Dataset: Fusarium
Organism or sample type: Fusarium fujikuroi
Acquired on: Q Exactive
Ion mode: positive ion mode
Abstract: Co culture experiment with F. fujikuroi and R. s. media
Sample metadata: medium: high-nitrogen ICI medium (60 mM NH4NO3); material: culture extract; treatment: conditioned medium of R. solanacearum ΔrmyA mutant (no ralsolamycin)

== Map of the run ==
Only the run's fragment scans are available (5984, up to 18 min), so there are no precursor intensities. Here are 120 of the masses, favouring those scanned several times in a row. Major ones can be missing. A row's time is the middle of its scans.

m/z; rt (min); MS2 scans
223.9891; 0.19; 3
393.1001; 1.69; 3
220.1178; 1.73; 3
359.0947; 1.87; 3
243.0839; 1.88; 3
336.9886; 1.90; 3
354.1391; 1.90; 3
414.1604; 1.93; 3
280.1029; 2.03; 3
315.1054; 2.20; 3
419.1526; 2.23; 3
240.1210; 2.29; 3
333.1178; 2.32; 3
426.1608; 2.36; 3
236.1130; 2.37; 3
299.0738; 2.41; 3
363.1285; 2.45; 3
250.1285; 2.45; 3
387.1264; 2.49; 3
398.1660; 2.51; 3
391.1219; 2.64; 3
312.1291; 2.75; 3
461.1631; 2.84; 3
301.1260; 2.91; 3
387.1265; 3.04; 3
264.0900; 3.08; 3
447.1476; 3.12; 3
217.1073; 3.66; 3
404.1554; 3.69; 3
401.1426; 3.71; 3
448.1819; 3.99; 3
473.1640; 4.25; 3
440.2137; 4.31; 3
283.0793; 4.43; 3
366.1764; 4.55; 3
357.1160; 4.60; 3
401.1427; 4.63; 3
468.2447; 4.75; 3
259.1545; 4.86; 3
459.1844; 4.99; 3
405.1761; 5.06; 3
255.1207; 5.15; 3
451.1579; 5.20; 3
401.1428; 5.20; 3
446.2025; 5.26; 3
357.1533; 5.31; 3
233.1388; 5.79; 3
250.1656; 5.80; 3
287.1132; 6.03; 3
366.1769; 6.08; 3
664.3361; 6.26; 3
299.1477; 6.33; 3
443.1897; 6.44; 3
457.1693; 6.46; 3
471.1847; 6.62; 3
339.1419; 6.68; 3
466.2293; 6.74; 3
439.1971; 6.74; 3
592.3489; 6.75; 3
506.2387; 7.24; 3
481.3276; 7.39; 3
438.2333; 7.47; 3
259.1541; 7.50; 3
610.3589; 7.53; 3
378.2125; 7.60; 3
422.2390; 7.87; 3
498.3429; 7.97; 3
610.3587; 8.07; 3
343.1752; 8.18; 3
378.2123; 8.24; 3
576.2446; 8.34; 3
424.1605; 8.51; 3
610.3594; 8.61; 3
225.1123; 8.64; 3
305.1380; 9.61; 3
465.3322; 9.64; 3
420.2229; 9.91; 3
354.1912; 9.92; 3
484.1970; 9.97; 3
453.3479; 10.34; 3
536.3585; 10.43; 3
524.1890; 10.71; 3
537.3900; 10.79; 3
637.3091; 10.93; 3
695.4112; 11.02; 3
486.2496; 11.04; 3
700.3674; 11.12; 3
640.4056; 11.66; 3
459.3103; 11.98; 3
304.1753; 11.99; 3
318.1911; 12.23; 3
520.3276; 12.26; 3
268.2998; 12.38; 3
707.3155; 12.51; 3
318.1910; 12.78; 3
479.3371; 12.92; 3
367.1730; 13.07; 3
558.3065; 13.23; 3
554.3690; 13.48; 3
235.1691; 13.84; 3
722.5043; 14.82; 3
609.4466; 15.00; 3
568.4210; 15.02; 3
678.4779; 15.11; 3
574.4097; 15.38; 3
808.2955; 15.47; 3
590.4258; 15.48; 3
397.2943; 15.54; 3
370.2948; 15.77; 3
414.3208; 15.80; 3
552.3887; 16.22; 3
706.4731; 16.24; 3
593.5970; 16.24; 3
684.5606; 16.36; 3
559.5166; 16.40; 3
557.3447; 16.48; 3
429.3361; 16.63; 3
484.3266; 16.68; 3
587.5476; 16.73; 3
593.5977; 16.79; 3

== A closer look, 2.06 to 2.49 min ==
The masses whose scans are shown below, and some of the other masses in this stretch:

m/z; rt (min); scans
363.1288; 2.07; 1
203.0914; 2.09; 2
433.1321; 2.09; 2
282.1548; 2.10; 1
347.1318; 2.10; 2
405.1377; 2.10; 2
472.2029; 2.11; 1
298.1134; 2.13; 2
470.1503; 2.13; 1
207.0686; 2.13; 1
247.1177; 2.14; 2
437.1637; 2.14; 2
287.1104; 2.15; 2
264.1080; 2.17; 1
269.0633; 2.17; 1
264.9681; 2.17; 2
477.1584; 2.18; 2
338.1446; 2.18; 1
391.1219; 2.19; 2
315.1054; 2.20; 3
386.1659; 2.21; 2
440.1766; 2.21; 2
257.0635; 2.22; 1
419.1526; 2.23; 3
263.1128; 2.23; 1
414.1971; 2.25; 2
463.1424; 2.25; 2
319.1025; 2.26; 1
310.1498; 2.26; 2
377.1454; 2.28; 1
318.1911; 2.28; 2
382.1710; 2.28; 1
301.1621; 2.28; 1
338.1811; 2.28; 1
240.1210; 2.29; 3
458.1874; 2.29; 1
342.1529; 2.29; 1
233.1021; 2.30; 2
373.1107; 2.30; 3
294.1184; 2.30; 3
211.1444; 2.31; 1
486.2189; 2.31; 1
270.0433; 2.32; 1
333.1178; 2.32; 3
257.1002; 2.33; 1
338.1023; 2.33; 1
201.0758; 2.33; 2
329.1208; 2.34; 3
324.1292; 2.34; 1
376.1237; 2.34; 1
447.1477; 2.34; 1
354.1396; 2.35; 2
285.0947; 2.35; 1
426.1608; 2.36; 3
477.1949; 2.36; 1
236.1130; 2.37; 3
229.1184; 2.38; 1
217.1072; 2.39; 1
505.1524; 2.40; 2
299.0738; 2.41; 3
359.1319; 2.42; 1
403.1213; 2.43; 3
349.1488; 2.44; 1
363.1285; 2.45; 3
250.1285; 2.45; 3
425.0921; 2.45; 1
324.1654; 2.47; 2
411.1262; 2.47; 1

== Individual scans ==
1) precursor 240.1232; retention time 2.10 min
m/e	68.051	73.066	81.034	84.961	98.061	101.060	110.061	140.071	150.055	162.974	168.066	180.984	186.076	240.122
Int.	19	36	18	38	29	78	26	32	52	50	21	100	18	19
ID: Fragments with one fitting formula: 101.060 C5H9O2+, 98.061 C5H8NO+, 81.034 C5H5O+, 73.066 C4H9O+, 68.051 C4H6N+. No confident formula. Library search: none.

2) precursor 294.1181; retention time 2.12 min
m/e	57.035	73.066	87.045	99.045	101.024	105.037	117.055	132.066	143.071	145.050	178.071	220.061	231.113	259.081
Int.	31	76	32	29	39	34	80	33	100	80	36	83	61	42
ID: Ion formula probably C11H20NO8+.
Fragment ions: m/z 57.035 C3H5O+; m/z 73.066 C4H9O+; m/z 87.045 C4H7O2+; m/z 99.045 C5H7O2+; m/z 101.024 C4H5O3+; m/z 117.055 C5H9O3+; m/z 145.050 C6H9O4+; m/z 178.071 C6H12NO5+; m/z 259.081 C11H15O7+ loss of H2O + NH3

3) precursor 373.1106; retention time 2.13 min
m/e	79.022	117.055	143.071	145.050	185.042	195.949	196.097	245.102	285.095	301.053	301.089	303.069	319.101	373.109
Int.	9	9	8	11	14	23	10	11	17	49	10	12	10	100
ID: Fragments with one fitting formula: 117.055 C5H9O3+. No confident formula. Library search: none.

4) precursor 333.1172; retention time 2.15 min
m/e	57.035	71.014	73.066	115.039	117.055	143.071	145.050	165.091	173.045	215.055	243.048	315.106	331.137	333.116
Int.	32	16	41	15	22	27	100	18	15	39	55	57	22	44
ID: Ion formula probably C14H21O9+.
Fragment ions: m/z 57.035 C3H5O+; m/z 71.014 C3H3O2+; m/z 73.066 C4H9O+; m/z 115.039 C5H7O3+; m/z 117.055 C5H9O3+; m/z 145.050 C6H9O4+; m/z 165.091 C10H13O2+; m/z 173.045 C7H9O5+; m/z 215.055 C9H11O6+; m/z 333.116 precursor

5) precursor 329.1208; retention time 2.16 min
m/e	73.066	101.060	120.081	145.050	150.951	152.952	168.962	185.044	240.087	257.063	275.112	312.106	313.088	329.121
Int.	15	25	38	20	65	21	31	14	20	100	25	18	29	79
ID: Fragments with one fitting formula: 120.081 C8H10N+, 101.060 C5H9O2+, 73.066 C4H9O+. No confident formula. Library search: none.

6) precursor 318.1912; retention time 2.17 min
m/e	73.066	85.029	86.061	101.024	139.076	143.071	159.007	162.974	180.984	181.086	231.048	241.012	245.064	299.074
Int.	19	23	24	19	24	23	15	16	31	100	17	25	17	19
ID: Fragments with one fitting formula: 101.024 C4H5O3+, 86.061 C4H8NO+, 85.029 C4H5O2+, 73.066 C4H9O+. No confident formula. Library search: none.

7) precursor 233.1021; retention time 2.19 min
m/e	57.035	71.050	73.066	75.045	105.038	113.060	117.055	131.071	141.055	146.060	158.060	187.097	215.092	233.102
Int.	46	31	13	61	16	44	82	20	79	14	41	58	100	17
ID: Ion formula probably C10H17O6+.
Fragment ions: m/z 57.035 C3H5O+; m/z 71.050 C4H7O+; m/z 73.066 C4H9O+; m/z 75.045 C3H7O2+; m/z 113.060 C6H9O2+; m/z 117.055 C5H9O3+; m/z 131.071 C6H11O3+; m/z 141.055 C7H9O3+ loss of C3H8O3; m/z 187.097 C9H15O4+ loss of CH2O2; m/z 215.092 C10H15O5+ loss of H2O; m/z 233.102 precursor

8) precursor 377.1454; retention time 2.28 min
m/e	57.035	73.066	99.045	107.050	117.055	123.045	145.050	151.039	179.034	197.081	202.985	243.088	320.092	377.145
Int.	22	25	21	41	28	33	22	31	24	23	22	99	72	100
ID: [M+H]+ of C17H20N4O6; best candidate, uncertain: Riboflavin, Cc1cc2nc3c(=O)[nH]c(=O)nc-3n(CC(O)C(O)C(O)CO)c2cc1C.
Fragment ions: m/z 57.035 C3H5O+; m/z 73.066 C4H9O+; m/z 99.045 C5H7O2+; m/z 107.050 C7H7O+; m/z 117.055 C5H9O3+; m/z 123.045 C7H7O2+; m/z 145.050 C6H9O4+; m/z 151.039 C8H7O3+; m/z 179.034 C9H7O4+; m/z 197.081 C10H13O4+; m/z 377.145 precursor
Structure candidates for C17H20N4O6 [M+H]+, most likely first: Riboflavin, Cc1cc2nc3c(=O)[nH]c(=O)nc-3n(CC(O)C(O)C(O)CO)c2cc1C, p=0.57; Cc1ccc2c(nc3c(=O)[nH]c(=O)nc-3n2CC(O)C(O)C(O)CO)c1C, p=0.14; Cc1cc2nc3[nH]c(=O)n(CC(O)C(O)C(O)CO)c(=O)c3nc2cc1C, p=0.03; not listed, p=0.26

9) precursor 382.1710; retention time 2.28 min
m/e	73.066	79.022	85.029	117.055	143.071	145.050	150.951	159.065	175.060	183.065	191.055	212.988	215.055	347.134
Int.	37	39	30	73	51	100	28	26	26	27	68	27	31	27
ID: Likely formula C15H24O10 ([M+NH4]+, ion C15H28NO10+).
Fragment ions: m/z 73.066 C4H9O+; m/z 85.029 C4H5O2+; m/z 117.055 C5H9O3+; m/z 145.050 C6H9O4+; m/z 159.065 C7H11O4+; m/z 175.060 C7H11O5+; m/z 183.065 C9H11O4+; m/z 191.055 C7H11O6+; m/z 347.134 C15H23O9+ loss of H2O + NH3

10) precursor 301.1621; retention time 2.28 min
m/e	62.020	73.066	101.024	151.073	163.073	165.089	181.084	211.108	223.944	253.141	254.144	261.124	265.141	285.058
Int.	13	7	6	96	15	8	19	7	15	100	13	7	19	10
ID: Fragments with one fitting formula: 101.024 C4H5O3+, 73.066 C4H9O+. No confident formula. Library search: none.

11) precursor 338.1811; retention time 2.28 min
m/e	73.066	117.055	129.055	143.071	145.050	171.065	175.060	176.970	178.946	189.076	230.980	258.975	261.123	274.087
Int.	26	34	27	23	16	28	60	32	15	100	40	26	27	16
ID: Fragments with one fitting formula: 117.055 C5H9O3+, 73.066 C4H9O+. No confident formula. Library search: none.

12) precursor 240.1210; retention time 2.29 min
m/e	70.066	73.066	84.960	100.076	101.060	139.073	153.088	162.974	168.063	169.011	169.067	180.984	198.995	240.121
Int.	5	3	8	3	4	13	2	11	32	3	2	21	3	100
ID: Likely formula C10H19NO4 ([M+Na]+, ion C10H19NNaO4+). Another ion of the same compound would help confirm this.
Fragment ions: m/z 70.066 C4H8N+; m/z 73.066 C4H9O+; m/z 100.076 C5H10NO+; m/z 101.060 C5H9O2+; m/z 139.073 C6H12NaO2+; m/z 153.088 C7H14NaO2+ loss of C3H5NO2; m/z 168.063 C6H11NNaO3+ loss of C4H8O; m/z 240.121 precursor

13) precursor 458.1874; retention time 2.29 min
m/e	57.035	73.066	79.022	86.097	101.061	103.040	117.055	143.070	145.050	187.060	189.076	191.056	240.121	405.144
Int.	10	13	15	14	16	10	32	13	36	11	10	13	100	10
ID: Fragments with one fitting formula: 117.055 C5H9O3+, 103.040 C4H7O3+, 101.061 C5H9O2+, 86.097 C5H12N+, 73.066 C4H9O+, 57.035 C3H5O+. No confident formula. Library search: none.

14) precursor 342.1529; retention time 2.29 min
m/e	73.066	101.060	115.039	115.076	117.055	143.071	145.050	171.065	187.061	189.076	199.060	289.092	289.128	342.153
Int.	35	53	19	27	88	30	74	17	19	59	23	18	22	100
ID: Fragments with one fitting formula: 117.055 C5H9O3+, 115.039 C5H7O3+, 101.060 C5H9O2+, 73.066 C4H9O+. Tentative formulas, best first: C16H24NO7+ 0.26. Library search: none.

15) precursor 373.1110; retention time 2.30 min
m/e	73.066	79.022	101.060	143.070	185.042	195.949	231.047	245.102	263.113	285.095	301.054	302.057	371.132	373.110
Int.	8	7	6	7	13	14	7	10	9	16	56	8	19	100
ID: Ion formula probably C14H22NaO10+.
Fragment ions: m/z 73.066 C4H9O+; m/z 101.060 C5H9O2+; m/z 185.042 C6H10NaO5+; m/z 231.047 C7H12NaO7+; m/z 285.095 C11H18NaO7+ loss of C3H4O3; m/z 301.054 C10H14NaO9+ loss of C4H8O; m/z 373.110 precursor

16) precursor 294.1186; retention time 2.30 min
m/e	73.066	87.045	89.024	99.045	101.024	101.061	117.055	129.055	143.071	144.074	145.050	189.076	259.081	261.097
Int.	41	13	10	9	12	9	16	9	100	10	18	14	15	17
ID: Likely formula C11H16O8 ([M+NH4]+, ion C11H20NO8+).
Fragment ions: m/z 73.066 C4H9O+; m/z 87.045 C4H7O2+; m/z 89.024 C3H5O3+; m/z 99.045 C5H7O2+; m/z 101.024 C4H5O3+; m/z 101.061 C5H9O2+; m/z 117.055 C5H9O3+; m/z 129.055 C6H9O3+; m/z 145.050 C6H9O4+; m/z 189.076 C8H13O5+; m/z 259.081 C11H15O7+ loss of H2O + NH3

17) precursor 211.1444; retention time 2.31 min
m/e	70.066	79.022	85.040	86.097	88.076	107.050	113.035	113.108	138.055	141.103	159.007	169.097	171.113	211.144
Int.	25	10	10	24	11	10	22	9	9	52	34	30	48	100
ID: Ion formula probably C11H19N2O2+.
Fragment ions: m/z 70.066 C4H8N+; m/z 85.040 C3H5N2O+; m/z 86.097 C5H12N+; m/z 88.076 C4H10NO+; m/z 107.050 C7H7O+; m/z 113.035 C4H5N2O2+ loss of C7H14; m/z 113.108 C6H13N2+ loss of C5H6O2; m/z 138.055 C7H8NO2+ loss of C4H11N; m/z 141.103 C7H13N2O+ loss of C4H6O; m/z 169.097 C8H13N2O2+ loss of C3H6; m/z 171.113 C8H15N2O2+ loss of C3H4; m/z 211.144 precursor

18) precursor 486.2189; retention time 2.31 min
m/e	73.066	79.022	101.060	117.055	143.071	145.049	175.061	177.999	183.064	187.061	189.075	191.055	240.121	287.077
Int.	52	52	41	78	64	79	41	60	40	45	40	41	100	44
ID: Fragments with one fitting formula: 117.055 C5H9O3+, 73.066 C4H9O+. No confident formula. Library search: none.

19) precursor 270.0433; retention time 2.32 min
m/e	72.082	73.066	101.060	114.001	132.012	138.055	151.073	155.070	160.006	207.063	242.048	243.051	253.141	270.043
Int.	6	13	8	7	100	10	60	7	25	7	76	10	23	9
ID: Fragments with one fitting formula: 101.060 C5H9O2+, 73.066 C4H9O+. No confident formula. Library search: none.

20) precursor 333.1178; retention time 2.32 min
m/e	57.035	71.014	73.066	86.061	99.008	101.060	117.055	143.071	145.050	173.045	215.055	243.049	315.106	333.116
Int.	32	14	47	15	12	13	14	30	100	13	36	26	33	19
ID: Ion formula probably C14H21O9+.
Fragment ions: m/z 57.035 C3H5O+; m/z 71.014 C3H3O2+; m/z 73.066 C4H9O+; m/z 99.008 C4H3O3+; m/z 101.060 C5H9O2+; m/z 117.055 C5H9O3+; m/z 145.050 C6H9O4+; m/z 173.045 C7H9O5+; m/z 215.055 C9H11O6+; m/z 333.116 precursor

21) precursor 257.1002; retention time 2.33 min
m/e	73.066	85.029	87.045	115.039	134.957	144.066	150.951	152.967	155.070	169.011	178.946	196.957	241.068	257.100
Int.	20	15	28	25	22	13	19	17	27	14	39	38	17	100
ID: Fragments with one fitting formula: 115.039 C5H7O3+, 87.045 C4H7O2+, 85.029 C4H5O2+, 73.066 C4H9O+. No confident formula. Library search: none.

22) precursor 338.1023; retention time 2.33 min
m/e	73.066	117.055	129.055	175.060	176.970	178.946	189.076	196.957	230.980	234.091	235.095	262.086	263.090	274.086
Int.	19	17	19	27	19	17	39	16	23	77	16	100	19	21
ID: Likely formula C19H15NO5 ([M+H]+, ion C19H16NO5+).
Fragment ions: m/z 117.055 C5H9O3+; m/z 129.055 C6H9O3+; m/z 234.091 C16H12NO+; m/z 262.086 C17H12NO2+ loss of C2H4O3; m/z 274.086 C18H12NO2+ loss of CH2O2 + H2O

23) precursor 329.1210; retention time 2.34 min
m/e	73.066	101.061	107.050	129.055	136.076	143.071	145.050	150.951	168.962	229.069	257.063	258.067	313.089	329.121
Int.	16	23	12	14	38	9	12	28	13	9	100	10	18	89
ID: Likely formula C13H22O8 ([M+Na]+, ion C13H22NaO8+). Another ion of the same compound would help confirm this.
Fragment ions: m/z 73.066 C4H9O+; m/z 101.061 C5H9O2+; m/z 107.050 C7H7O+; m/z 129.055 C6H9O3+; m/z 145.050 C6H9O4+; m/z 229.069 C8H14NaO6+; m/z 257.063 C9H14NaO7+ loss of C4H8O; m/z 313.089 C12H18NaO8+ loss of CH4; m/z 329.121 precursor

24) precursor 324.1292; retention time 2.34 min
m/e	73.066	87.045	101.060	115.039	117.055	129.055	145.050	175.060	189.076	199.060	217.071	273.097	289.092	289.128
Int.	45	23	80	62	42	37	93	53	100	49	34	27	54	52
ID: Losses from the precursor: H2O + NH3 to 289.092. Fragments with one fitting formula: 117.055 C5H9O3+, 115.039 C5H7O3+, 101.060 C5H9O2+, 87.045 C4H7O2+, 73.066 C4H9O+. No confident formula. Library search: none.

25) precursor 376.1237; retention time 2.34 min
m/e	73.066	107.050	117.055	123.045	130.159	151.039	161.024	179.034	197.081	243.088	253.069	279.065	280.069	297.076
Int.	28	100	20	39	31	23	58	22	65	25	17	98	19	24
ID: Ion formula probably C15H22NO10+.
Fragment ions: m/z 73.066 C4H9O+; m/z 107.050 C7H7O+; m/z 117.055 C5H9O3+; m/z 123.045 C7H7O2+; m/z 151.039 C8H7O3+; m/z 161.024 C9H5O3+; m/z 179.034 C9H7O4+; m/z 197.081 C10H13O4+; m/z 243.088 C11H15O6+

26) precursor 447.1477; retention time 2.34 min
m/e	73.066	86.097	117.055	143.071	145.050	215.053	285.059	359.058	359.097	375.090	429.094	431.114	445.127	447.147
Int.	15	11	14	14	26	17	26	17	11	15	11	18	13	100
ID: Fragments with one fitting formula: 117.055 C5H9O3+, 86.097 C5H12N+, 73.066 C4H9O+. No confident formula. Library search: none.

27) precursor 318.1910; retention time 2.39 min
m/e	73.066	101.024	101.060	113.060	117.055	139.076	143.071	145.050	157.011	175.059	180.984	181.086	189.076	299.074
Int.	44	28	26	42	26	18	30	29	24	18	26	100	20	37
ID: Fragments with one fitting formula: 117.055 C5H9O3+, 101.060 C5H9O2+, 101.024 C4H5O3+, 73.066 C4H9O+. Tentative formulas, best first: C15H28NO6+ 0.34. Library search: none.

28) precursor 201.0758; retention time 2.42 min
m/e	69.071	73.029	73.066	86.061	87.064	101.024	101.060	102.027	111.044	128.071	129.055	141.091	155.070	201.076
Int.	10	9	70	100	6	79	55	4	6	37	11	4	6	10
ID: Ion formula probably C9H13O5+. This scan alone may not settle the call.
Fragment ions: m/z 69.071 C5H9+; m/z 73.029 C3H5O2+; m/z 73.066 C4H9O+; m/z 101.024 C4H5O3+; m/z 101.060 C5H9O2+; m/z 111.044 C6H7O2+ loss of C3H6O3; m/z 129.055 C6H9O3+ loss of C3H4O2; m/z 155.070 C8H11O3+ loss of CH2O2; m/z 201.076 precursor

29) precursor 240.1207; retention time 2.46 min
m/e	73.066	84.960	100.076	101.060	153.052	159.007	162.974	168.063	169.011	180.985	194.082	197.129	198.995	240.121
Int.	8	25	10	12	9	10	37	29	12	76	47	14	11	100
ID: Ion formula probably C10H19NNaO4+. Another ion of the same compound would help confirm this. Much of the strong signal is not assigned to this ion.

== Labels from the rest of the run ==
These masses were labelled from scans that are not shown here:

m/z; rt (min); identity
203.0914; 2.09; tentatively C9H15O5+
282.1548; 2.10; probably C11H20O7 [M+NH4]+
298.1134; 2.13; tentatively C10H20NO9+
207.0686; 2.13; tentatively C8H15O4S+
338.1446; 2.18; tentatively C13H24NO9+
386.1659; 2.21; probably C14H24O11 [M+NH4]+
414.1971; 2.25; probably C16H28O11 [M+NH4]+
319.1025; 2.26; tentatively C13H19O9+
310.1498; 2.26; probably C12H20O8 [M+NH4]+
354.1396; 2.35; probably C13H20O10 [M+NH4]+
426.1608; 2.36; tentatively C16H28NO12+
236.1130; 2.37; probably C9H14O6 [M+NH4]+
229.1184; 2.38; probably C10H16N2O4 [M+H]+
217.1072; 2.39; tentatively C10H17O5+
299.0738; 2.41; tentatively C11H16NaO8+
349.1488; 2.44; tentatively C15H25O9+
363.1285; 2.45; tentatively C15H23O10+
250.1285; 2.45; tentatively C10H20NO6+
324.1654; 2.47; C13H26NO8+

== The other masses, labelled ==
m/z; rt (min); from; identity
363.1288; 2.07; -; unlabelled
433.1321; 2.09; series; likely an ethoxylated polymer, one of a series 44.026 Da apart in neutral mass
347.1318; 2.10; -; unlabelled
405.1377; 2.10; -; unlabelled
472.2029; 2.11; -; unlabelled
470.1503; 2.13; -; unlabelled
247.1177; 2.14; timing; probably [M+H-H2O]+ of the molecule that gives 282.1548 (C11H20O7)
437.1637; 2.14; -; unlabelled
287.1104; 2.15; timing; probably [M+Na]+ of the molecule that gives 282.1548 (C11H20O7)
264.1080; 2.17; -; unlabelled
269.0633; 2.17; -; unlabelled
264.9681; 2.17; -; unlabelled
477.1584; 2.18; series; likely an ethoxylated polymer, one of a series 44.026 Da apart in neutral mass
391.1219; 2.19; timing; probably [M+Na]+ of the molecule that gives 386.1659 (C14H24O11)
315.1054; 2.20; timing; probably [M+Na]+ of the molecule that gives 310.1498 (C12H20O8)
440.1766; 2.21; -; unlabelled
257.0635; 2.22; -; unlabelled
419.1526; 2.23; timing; probably [M+Na]+ of the molecule that gives 414.1971 (C16H28O11)
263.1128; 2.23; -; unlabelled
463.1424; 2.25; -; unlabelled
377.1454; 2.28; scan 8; tentatively Riboflavin, C17H20N4O6 [M+H]+
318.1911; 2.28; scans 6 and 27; unlabelled
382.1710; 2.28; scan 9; probably C15H24O10 [M+NH4]+
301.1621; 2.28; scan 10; unlabelled
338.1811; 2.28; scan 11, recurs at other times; unlabelled (perhaps background, or a peak's tail)
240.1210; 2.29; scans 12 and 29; probably C10H19NO4 [M+Na]+
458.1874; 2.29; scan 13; unlabelled
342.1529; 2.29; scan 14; unlabelled
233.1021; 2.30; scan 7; tentatively C10H17O6+
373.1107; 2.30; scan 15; tentatively C14H22NaO10+, in a PEG-type series, so probably a contaminant
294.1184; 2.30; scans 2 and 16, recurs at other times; probably C11H16O8 [M+NH4]+ (perhaps background, or a peak's tail)
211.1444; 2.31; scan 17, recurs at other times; tentatively C11H19N2O2+ (perhaps background, or a peak's tail)
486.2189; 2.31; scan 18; unlabelled
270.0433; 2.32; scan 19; unlabelled
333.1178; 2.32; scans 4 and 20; tentatively C14H21O9+
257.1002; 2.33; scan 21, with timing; probably [M+H-2H2O]+ of the molecule that gives 310.1498 (C12H20O8)
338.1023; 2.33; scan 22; probably C19H15NO5 [M+H]+
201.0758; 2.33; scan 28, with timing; probably [M+H-H2O]+ of the molecule that gives 236.1130 (C9H14O6)
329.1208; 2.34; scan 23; probably C13H22O8 [M+Na]+
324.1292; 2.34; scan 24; unlabelled
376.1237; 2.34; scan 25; tentatively C15H22NO10+
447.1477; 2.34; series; likely an ethoxylated polymer, one of a series 44.026 Da apart in neutral mass
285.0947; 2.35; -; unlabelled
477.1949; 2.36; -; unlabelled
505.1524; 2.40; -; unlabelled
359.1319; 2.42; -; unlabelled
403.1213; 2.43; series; likely an ethoxylated polymer, one of a series 44.026 Da apart in neutral mass
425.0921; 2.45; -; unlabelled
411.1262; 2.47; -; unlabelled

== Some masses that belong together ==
- At 2.10 min, 3 masses probably come from one molecule, C11H20O7: 282.1548 [M+NH4]+, 287.1104 [M+Na]+ and 247.1177 [M+H-H2O]+.
- At 2.21 min, 2 masses probably come from one molecule, C14H24O11: 386.1659 [M+NH4]+ and 391.1219 [M+Na]+.
- At 2.25 min, 2 masses probably come from one molecule, C16H28O11: 414.1971 [M+NH4]+ and 419.1526 [M+Na]+.
- At 2.26 min, 3 masses probably come from one molecule, C12H20O8: 310.1498 [M+NH4]+, 315.1054 [M+Na]+ and 257.1002 [M+H-2H2O]+.
- At 2.37 min, 2 masses probably come from one molecule, C9H14O6: 236.1130 [M+NH4]+ and 201.0758 [M+H-H2O]+.